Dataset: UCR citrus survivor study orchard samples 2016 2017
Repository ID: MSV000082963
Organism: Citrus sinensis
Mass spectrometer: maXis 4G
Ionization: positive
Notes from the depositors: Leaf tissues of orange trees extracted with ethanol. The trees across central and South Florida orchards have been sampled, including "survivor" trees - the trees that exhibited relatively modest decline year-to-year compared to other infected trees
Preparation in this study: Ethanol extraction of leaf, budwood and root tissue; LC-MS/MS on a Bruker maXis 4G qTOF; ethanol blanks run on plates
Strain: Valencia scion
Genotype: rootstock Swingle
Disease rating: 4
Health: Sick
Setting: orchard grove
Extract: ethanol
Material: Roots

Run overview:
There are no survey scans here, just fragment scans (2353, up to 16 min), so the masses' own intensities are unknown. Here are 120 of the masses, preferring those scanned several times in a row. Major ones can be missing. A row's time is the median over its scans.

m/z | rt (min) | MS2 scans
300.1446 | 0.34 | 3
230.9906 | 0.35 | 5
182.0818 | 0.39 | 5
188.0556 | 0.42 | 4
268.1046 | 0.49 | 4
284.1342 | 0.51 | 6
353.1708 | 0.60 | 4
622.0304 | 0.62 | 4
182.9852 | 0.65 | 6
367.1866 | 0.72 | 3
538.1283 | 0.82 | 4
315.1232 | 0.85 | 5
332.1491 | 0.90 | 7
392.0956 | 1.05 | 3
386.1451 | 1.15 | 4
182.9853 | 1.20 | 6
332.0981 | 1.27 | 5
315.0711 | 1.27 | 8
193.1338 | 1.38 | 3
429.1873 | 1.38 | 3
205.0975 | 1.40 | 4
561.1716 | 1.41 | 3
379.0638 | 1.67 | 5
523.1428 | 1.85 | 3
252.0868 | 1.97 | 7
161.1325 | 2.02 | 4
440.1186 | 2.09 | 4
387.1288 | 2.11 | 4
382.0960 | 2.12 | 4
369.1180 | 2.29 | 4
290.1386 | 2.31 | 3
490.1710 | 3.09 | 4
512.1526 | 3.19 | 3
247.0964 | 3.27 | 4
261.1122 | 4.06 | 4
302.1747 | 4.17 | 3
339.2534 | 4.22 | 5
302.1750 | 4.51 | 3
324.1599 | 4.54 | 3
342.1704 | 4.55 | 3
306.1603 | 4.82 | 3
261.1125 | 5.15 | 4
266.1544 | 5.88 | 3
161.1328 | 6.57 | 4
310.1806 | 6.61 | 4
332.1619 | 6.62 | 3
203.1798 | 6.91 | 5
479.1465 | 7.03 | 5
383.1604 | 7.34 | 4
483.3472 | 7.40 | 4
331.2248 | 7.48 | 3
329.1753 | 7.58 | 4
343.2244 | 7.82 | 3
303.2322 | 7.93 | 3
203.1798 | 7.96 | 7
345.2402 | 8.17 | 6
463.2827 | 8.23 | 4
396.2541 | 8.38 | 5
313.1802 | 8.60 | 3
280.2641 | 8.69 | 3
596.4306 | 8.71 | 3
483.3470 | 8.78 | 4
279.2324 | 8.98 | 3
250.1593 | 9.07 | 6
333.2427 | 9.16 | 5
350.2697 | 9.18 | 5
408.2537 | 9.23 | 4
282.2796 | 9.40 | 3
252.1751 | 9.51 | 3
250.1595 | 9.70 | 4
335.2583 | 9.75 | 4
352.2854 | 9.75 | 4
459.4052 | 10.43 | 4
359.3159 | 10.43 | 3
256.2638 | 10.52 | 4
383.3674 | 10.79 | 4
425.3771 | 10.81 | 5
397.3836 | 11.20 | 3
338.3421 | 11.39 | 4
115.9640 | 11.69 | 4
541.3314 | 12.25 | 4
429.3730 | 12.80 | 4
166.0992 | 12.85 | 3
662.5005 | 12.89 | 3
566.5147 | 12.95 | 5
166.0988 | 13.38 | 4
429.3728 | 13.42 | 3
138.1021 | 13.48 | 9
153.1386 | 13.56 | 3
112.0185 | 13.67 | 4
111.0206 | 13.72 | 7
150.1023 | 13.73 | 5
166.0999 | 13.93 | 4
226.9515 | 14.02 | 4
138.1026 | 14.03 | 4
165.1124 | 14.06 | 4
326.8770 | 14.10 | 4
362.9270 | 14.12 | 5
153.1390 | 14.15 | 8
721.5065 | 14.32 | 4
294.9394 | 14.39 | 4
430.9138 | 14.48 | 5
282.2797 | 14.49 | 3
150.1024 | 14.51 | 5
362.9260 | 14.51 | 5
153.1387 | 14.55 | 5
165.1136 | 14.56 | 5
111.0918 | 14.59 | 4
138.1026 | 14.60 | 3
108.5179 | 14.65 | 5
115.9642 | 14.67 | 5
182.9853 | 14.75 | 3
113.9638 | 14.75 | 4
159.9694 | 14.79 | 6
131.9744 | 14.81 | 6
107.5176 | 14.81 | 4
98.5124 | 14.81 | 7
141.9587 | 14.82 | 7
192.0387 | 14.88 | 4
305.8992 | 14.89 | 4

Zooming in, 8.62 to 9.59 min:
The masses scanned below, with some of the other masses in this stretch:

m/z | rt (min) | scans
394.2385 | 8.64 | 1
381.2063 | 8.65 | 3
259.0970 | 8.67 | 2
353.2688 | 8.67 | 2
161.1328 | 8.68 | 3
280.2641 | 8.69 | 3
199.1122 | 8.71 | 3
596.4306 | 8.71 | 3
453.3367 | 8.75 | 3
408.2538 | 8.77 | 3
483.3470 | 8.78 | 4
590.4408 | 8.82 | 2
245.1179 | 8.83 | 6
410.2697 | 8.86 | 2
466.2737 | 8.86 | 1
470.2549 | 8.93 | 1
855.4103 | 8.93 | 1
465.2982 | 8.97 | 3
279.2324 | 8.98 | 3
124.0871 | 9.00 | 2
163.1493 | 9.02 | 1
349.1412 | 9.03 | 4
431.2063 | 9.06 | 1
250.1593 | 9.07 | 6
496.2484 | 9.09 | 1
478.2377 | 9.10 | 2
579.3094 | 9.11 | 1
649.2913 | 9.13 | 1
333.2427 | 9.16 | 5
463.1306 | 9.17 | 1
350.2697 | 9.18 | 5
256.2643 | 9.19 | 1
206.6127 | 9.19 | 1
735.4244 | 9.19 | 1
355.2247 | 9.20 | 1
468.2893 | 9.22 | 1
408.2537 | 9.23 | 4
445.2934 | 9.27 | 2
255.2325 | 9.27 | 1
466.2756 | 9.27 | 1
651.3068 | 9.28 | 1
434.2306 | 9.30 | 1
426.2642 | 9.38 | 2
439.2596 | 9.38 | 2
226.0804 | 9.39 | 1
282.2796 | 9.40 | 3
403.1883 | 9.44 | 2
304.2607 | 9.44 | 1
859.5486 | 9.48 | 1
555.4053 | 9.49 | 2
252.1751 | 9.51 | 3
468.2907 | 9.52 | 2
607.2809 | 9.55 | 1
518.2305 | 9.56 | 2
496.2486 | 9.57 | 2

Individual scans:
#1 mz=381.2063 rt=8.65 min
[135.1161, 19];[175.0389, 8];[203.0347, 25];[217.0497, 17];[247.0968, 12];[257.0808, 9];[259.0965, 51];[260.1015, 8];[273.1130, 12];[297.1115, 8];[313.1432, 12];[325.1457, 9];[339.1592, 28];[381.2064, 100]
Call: C24H29O4+; most likely C24H28O4 as [M+H]+. No structure assigned.
Peak assignments:
- 381.2064 C24H29O4+ (precursor)
- 339.1592 C21H23O4+
- 313.1432 C19H21O4+
- 273.1130 C16H17O4+
- 259.0965 C15H15O4+
- 257.0808 C15H13O4+
- 247.0968 C14H15O4+
- 217.0497 C12H9O4+
- 203.0347 C11H7O4+
- 175.0389 C10H7O3+
- 135.1161 C10H15+
Ranked candidates for C24H28O4 [M+H]+:
- Kinocoumarin, C=CC(C)(C)C1=Cc2c(c(C(C)(C)C=C)c3oc(=O)ccc3c2O)OC1(C)C (8%)
- Clausarin, C=CC(C)(C)c1cc2c(O)c3c(c(C(C)(C)C=C)c2oc1=O)OC(C)(C)C=C3 (6%)
- other (86%)

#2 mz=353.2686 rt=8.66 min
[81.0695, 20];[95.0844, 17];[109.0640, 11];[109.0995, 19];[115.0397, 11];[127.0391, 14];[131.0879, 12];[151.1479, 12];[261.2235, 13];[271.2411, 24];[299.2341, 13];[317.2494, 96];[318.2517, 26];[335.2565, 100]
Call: The ion is C21H37O4+.

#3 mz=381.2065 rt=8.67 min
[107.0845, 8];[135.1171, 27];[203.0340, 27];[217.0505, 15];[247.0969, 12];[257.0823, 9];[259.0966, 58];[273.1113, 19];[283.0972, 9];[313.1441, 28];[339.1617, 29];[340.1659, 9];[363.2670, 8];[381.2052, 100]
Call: C24H29O4+; most likely C24H28O4 as [M+H]+. No structure assigned.
Peak assignments:
- 381.2052 C24H29O4+ (precursor)
- 313.1441 C19H21O4+
- 283.0972 C17H15O4+
- 259.0966 C15H15O4+
- 247.0969 C14H15O4+
- 217.0505 C12H9O4+
- 203.0340 C11H7O4+
- 135.1171 C10H15+
Ranked candidates for C24H28O4 [M+H]+:
- Kinocoumarin, C=CC(C)(C)C1=Cc2c(c(C(C)(C)C=C)c3oc(=O)ccc3c2O)OC1(C)C (8%)
- Clausarin, C=CC(C)(C)c1cc2c(O)c3c(c(C(C)(C)C=C)c2oc1=O)OC(C)(C)C=C3 (6%)
- other (86%)

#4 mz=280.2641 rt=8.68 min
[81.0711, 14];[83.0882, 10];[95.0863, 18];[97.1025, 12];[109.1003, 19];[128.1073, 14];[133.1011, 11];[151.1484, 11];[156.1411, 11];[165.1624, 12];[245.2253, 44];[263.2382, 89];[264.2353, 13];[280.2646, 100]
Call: A weak lead: FA 18:2 amide, C18H33NO, [M+H]+.

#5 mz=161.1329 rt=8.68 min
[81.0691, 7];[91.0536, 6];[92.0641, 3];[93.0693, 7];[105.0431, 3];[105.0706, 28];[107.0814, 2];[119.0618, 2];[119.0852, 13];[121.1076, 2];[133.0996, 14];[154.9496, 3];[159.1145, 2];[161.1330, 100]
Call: The ion is C12H17+. A better scan would help confirm this.
Peak assignments:
- 161.1330 C12H17+ (precursor)
- 119.0852 C9H11+
- 105.0706 C8H9+
- 93.0693 C7H9+
- 91.0536 C7H7+
- 81.0691 C6H9+
Ranked candidates for C12H18O [M+H-H2O]+:
- 1-ethenyl-2-methyl-5-prop-1-en-2-ylcyclohex-2-en-1-ol, C=CC1(O)CC(C(=C)C)CC=C1C (12%)
- CC1(C)C2CC=C(C3(O)CC3)C1C2 (6%)
- 3-(6,6-dimethyl-2-bicyclo[3.1.1]hept-2-enyl)prop-2-en-1-ol, CC1(C)C2CC=C(C=CCO)C1C2 (3%)
- 4,7-dimethyl-2,3,4,4a,5,6-hexahydronaphthalen-2-ol, CC1=CC2=CC(O)CC(C)C2CC1 (3%)
- other (76%)

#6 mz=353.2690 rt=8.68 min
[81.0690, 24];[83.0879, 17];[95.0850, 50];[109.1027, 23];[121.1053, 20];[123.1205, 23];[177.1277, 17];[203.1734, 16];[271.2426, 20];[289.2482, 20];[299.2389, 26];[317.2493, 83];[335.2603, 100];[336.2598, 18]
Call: The ion is C21H37O4+.

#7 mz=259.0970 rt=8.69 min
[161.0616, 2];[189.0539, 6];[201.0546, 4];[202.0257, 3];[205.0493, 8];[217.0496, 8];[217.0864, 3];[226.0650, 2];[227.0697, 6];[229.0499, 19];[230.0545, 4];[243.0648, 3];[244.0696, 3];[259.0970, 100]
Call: C15H15O4+; most likely C15H14O4 as [M+H]+. No structure assigned.
Peak assignments:
- 259.0970 C15H15O4+ (precursor)
- 243.0648 C14H11O4+
- 229.0499 C13H9O4+
- 227.0697 C14H11O3+
- 217.0864 C13H13O3+
- 217.0496 C12H9O4+
- 205.0493 C11H9O4+
- 202.0257 C11H6O4+•
- 201.0546 C12H9O3+
- 189.0539 C11H9O3+
Ranked candidates for C15H14O4 [M+H]+:
- Xanthoxyletin, COc1c2c(cc3oc(=O)ccc13)OC(C)(C)C=C2 (24%)
- 5-Methoxyseselin, COc1cc2c(c3oc(=O)ccc13)C=CC(C)(C)O2 (7%)
- other (69%)

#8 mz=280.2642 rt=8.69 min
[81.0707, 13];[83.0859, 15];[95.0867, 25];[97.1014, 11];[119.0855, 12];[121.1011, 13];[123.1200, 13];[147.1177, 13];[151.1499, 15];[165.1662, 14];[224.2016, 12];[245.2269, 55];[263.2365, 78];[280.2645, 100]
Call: A weak lead: FA 18:2 amide, C18H33NO, [M+H]+.
Peak assignments:
- 280.2645 C18H34NO+ (precursor)
- 263.2365 C18H31O+
- 245.2269 C18H29+
- 224.2016 C14H26NO+
- 147.1177 C11H15+
- 121.1011 C9H13+
- 119.0855 C9H11+
- 97.1014 C7H13+
- 83.0859 C6H11+
- 81.0707 C6H9+

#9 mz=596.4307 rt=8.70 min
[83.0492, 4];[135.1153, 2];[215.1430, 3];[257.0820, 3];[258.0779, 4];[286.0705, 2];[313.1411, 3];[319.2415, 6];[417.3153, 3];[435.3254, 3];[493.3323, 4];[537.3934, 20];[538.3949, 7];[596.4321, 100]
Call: Low-mass fragments fit 83.0492 C5H7O+. No formula scored well. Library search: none.

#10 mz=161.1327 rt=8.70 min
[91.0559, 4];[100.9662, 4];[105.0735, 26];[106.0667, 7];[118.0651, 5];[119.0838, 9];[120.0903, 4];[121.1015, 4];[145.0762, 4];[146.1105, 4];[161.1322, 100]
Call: The ion is C12H17+. A better scan would help confirm this.

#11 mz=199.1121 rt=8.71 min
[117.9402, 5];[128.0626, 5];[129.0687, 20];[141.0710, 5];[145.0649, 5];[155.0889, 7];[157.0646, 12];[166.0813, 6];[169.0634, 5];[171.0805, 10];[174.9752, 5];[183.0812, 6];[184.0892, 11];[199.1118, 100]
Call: The ion is C14H15O+. A better scan would help confirm this.

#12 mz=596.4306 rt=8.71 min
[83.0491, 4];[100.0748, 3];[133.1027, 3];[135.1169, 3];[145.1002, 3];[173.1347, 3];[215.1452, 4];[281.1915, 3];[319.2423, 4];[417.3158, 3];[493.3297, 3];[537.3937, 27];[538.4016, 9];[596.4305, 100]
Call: Low-mass fragments fit 135.1169 C10H15+, 83.0491 C5H7O+. No formula scored well. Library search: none.

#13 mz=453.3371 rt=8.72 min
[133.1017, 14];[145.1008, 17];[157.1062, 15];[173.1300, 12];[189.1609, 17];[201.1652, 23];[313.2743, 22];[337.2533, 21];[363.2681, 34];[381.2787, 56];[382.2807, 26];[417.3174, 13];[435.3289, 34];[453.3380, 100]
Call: The ion is C30H45O3+.

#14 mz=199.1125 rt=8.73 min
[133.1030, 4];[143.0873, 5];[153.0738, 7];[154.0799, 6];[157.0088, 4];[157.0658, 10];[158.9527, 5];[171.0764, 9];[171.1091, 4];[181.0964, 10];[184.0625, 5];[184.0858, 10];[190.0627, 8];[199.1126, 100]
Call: The ion is C14H15O+. A better scan would help confirm this.

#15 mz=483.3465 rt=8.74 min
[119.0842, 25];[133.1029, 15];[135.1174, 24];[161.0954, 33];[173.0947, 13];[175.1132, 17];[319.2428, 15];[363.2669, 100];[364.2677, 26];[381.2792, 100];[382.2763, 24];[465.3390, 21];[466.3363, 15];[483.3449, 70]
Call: The ion is C31H47O4+. A better scan would help confirm this.

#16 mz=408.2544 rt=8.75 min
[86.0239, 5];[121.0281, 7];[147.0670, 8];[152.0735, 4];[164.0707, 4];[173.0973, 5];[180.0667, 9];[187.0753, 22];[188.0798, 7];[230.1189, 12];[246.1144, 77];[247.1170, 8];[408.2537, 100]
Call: Low-mass fragments fit 147.0670 C7H7N4+, 121.0281 C7H5O2+, 86.0239 C3H4NO2+. No formula scored well. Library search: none.

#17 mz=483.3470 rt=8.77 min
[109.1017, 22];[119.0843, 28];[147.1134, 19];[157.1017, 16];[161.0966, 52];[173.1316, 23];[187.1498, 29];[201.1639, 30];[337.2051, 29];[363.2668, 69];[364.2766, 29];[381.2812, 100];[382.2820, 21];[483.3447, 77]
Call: Ion formula probably C31H47O4+. A better scan would help confirm this.

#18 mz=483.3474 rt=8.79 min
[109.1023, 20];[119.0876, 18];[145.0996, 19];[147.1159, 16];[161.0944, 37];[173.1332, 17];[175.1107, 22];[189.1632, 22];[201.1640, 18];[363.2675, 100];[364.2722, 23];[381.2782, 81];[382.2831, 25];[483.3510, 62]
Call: Low-mass fragments fit 173.1332 C13H17+. No formula scored well. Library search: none.

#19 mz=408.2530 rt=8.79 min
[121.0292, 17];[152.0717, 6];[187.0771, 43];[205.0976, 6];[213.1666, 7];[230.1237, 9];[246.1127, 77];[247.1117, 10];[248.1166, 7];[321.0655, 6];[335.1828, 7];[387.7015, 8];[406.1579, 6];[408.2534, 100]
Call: No formula scored well. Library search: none.

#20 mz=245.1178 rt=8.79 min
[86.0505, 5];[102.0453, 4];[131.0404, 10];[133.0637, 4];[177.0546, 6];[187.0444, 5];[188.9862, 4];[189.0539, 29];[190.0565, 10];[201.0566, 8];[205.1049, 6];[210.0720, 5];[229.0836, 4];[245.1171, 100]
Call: Ion formula probably C15H17O3+.

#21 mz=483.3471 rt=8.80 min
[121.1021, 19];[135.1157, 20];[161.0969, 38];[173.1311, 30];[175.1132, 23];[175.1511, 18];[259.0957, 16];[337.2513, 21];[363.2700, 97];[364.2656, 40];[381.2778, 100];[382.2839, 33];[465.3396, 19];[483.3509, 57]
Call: No formula scored well. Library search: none.

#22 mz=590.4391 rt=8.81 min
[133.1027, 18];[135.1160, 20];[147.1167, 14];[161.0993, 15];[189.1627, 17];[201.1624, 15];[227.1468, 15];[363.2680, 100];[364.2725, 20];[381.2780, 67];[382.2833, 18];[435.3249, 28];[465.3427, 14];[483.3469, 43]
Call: Low-mass fragments fit 147.1167 C11H15+. No formula scored well. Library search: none.

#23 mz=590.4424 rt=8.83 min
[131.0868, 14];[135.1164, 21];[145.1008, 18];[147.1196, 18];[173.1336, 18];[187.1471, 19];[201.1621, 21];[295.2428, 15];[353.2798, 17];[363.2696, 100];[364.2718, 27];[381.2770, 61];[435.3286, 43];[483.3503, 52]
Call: Ion formula probably C35H60NO6+. Much of the strong signal is not assigned to this ion.

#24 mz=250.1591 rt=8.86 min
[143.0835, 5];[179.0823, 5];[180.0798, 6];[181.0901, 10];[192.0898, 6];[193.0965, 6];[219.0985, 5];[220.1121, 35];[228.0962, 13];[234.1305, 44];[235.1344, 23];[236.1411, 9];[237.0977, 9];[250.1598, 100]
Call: The ion is C18H20N+. A better scan would help confirm this.

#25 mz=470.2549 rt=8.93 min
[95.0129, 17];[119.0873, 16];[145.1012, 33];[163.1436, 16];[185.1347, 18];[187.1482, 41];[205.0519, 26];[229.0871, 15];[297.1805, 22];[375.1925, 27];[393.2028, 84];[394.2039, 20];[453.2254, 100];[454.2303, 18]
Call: Ion formula probably C27H36NO6+. This ion alone may not settle the call.

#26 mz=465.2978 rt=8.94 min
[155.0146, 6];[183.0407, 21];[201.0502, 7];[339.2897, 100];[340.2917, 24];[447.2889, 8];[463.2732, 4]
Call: C23H46O7P+; most likely C23H45O7P as [M+H]+. No structure assigned. A better scan would help confirm this.
Peak assignments:
- 447.2889 C23H44O6P+
- 339.2897 C21H39O3+
Ranked candidates for C23H45O7P [M+H]+:
- CCCCCCCCC=CCCCCCCCC(=O)OCC(O)COP(=O)(OC)OC (23%)
- CCCCCCCCC=CCCCCCCCC(=O)OCC(O)COP(=O)(O)OCC (21%)
- CCCCCCCCCCCCCCCC=CC(=O)OCC(O)COP(=O)(O)OCC (5%)
- other (51%)

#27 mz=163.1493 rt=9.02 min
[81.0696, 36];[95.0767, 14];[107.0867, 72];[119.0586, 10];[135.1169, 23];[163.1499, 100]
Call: Precursor loses C2H4 to 135.1169, C4H8 to 107.0867. Low-mass fragments fit 135.1169 C10H15+, 81.0696 C6H9+. No formula scored well. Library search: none.

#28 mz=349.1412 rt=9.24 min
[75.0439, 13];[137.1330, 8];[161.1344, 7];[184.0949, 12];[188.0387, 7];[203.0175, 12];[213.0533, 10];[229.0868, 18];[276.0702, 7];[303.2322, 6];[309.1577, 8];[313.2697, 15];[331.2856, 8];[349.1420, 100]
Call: Ion formula probably C20H22NaO4+.

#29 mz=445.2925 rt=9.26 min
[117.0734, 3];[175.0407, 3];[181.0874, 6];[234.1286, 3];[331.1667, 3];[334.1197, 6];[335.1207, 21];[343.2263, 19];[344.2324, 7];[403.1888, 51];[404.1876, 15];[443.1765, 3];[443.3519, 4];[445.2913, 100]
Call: C25H42NaO5+; most likely C25H42O5 as [M+Na]+. No structure assigned.

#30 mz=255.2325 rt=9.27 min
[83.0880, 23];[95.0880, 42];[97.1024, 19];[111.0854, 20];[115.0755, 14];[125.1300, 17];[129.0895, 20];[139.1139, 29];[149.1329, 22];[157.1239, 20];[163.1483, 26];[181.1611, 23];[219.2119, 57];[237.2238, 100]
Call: The ion is C16H31O2+. Much of the strong signal is not assigned to this ion.

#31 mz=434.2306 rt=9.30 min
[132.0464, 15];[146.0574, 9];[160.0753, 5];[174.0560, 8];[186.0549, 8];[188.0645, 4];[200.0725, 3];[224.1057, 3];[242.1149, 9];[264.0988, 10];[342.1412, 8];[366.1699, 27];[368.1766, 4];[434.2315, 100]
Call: No formula scored well. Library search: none.

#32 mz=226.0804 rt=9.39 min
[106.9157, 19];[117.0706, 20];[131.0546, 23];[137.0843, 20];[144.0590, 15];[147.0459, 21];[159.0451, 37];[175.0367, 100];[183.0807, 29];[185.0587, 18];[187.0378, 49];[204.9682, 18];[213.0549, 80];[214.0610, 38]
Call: No formula scored well. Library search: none.

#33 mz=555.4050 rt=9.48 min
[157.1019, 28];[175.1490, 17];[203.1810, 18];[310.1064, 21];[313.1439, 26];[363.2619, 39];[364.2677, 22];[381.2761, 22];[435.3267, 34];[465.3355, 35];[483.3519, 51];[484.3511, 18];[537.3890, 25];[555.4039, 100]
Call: C35H55O5+; most likely C35H54O5 as [M+H]+. No structure assigned.

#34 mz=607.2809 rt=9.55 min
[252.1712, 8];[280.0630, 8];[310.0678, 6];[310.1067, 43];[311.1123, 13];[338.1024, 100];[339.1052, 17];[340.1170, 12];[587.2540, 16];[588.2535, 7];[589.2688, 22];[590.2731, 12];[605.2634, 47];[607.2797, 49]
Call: Ion formula probably C37H39N2O6+.

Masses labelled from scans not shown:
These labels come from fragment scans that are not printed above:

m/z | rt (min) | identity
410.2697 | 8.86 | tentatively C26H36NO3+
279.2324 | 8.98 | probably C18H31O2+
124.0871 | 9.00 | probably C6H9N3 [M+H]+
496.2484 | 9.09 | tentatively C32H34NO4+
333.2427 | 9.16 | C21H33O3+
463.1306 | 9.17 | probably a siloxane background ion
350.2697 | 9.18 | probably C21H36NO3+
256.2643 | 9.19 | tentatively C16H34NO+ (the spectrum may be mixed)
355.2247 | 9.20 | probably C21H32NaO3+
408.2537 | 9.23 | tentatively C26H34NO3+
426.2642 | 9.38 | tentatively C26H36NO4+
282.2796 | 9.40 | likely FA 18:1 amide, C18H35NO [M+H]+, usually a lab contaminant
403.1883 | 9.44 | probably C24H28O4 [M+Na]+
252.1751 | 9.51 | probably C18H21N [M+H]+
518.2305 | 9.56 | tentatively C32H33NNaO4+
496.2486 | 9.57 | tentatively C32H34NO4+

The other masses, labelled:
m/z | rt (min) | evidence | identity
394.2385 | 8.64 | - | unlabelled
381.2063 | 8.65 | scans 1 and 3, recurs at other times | probably C24H28O4 [M+H]+ (perhaps background, or a peak's tail)
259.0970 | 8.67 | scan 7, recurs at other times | probably C15H14O4 [M+H]+ (perhaps background, or a peak's tail)
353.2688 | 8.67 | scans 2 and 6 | probably C21H37O4+
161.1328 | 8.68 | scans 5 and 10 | probably C12H17+
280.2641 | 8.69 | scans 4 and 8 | tentatively FA 18:2 amide, C18H33NO [M+H]+
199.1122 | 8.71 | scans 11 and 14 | probably C14H15O+
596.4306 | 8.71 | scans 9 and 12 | unlabelled
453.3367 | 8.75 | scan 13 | probably C30H45O3+
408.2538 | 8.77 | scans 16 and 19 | unlabelled
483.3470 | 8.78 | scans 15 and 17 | probably C31H47O4+
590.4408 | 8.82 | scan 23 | tentatively C35H60NO6+ (the spectrum may be mixed)
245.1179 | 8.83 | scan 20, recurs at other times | tentatively C15H17O3+ (perhaps background, or a peak's tail)
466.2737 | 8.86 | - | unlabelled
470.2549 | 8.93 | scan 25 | tentatively C27H36NO6+
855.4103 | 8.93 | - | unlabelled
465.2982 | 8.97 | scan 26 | probably C23H45O7P [M+H]+
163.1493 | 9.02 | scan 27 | unlabelled
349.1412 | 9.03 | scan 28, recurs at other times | tentatively C20H22NaO4+ (perhaps background, or a peak's tail)
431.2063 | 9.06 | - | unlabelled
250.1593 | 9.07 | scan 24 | probably C18H20N+
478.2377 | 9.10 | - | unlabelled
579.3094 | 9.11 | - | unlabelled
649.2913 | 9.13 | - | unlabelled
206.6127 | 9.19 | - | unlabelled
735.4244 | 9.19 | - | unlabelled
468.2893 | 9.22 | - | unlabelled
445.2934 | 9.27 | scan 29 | probably C25H42O5 [M+Na]+
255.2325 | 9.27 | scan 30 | probably C16H31O2+ (the spectrum may be mixed)
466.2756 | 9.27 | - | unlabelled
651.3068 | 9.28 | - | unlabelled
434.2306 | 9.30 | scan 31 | unlabelled
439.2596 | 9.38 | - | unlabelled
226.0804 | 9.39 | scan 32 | unlabelled
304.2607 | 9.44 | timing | probably [M+Na]+ of the molecule that gives 282.2796 (likely FA 18:1 amide), usually a lab contaminant
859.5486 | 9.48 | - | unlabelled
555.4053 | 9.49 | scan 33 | probably C35H54O5 [M+H]+
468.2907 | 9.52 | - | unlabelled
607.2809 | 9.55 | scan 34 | tentatively C37H39N2O6+

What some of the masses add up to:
- At 9.40 min, 2 masses probably come from one molecule, likely FA 18:1 amide (C18H35NO), usually a lab contaminant: 282.2796 [M+H]+ and 304.2607 [M+Na]+.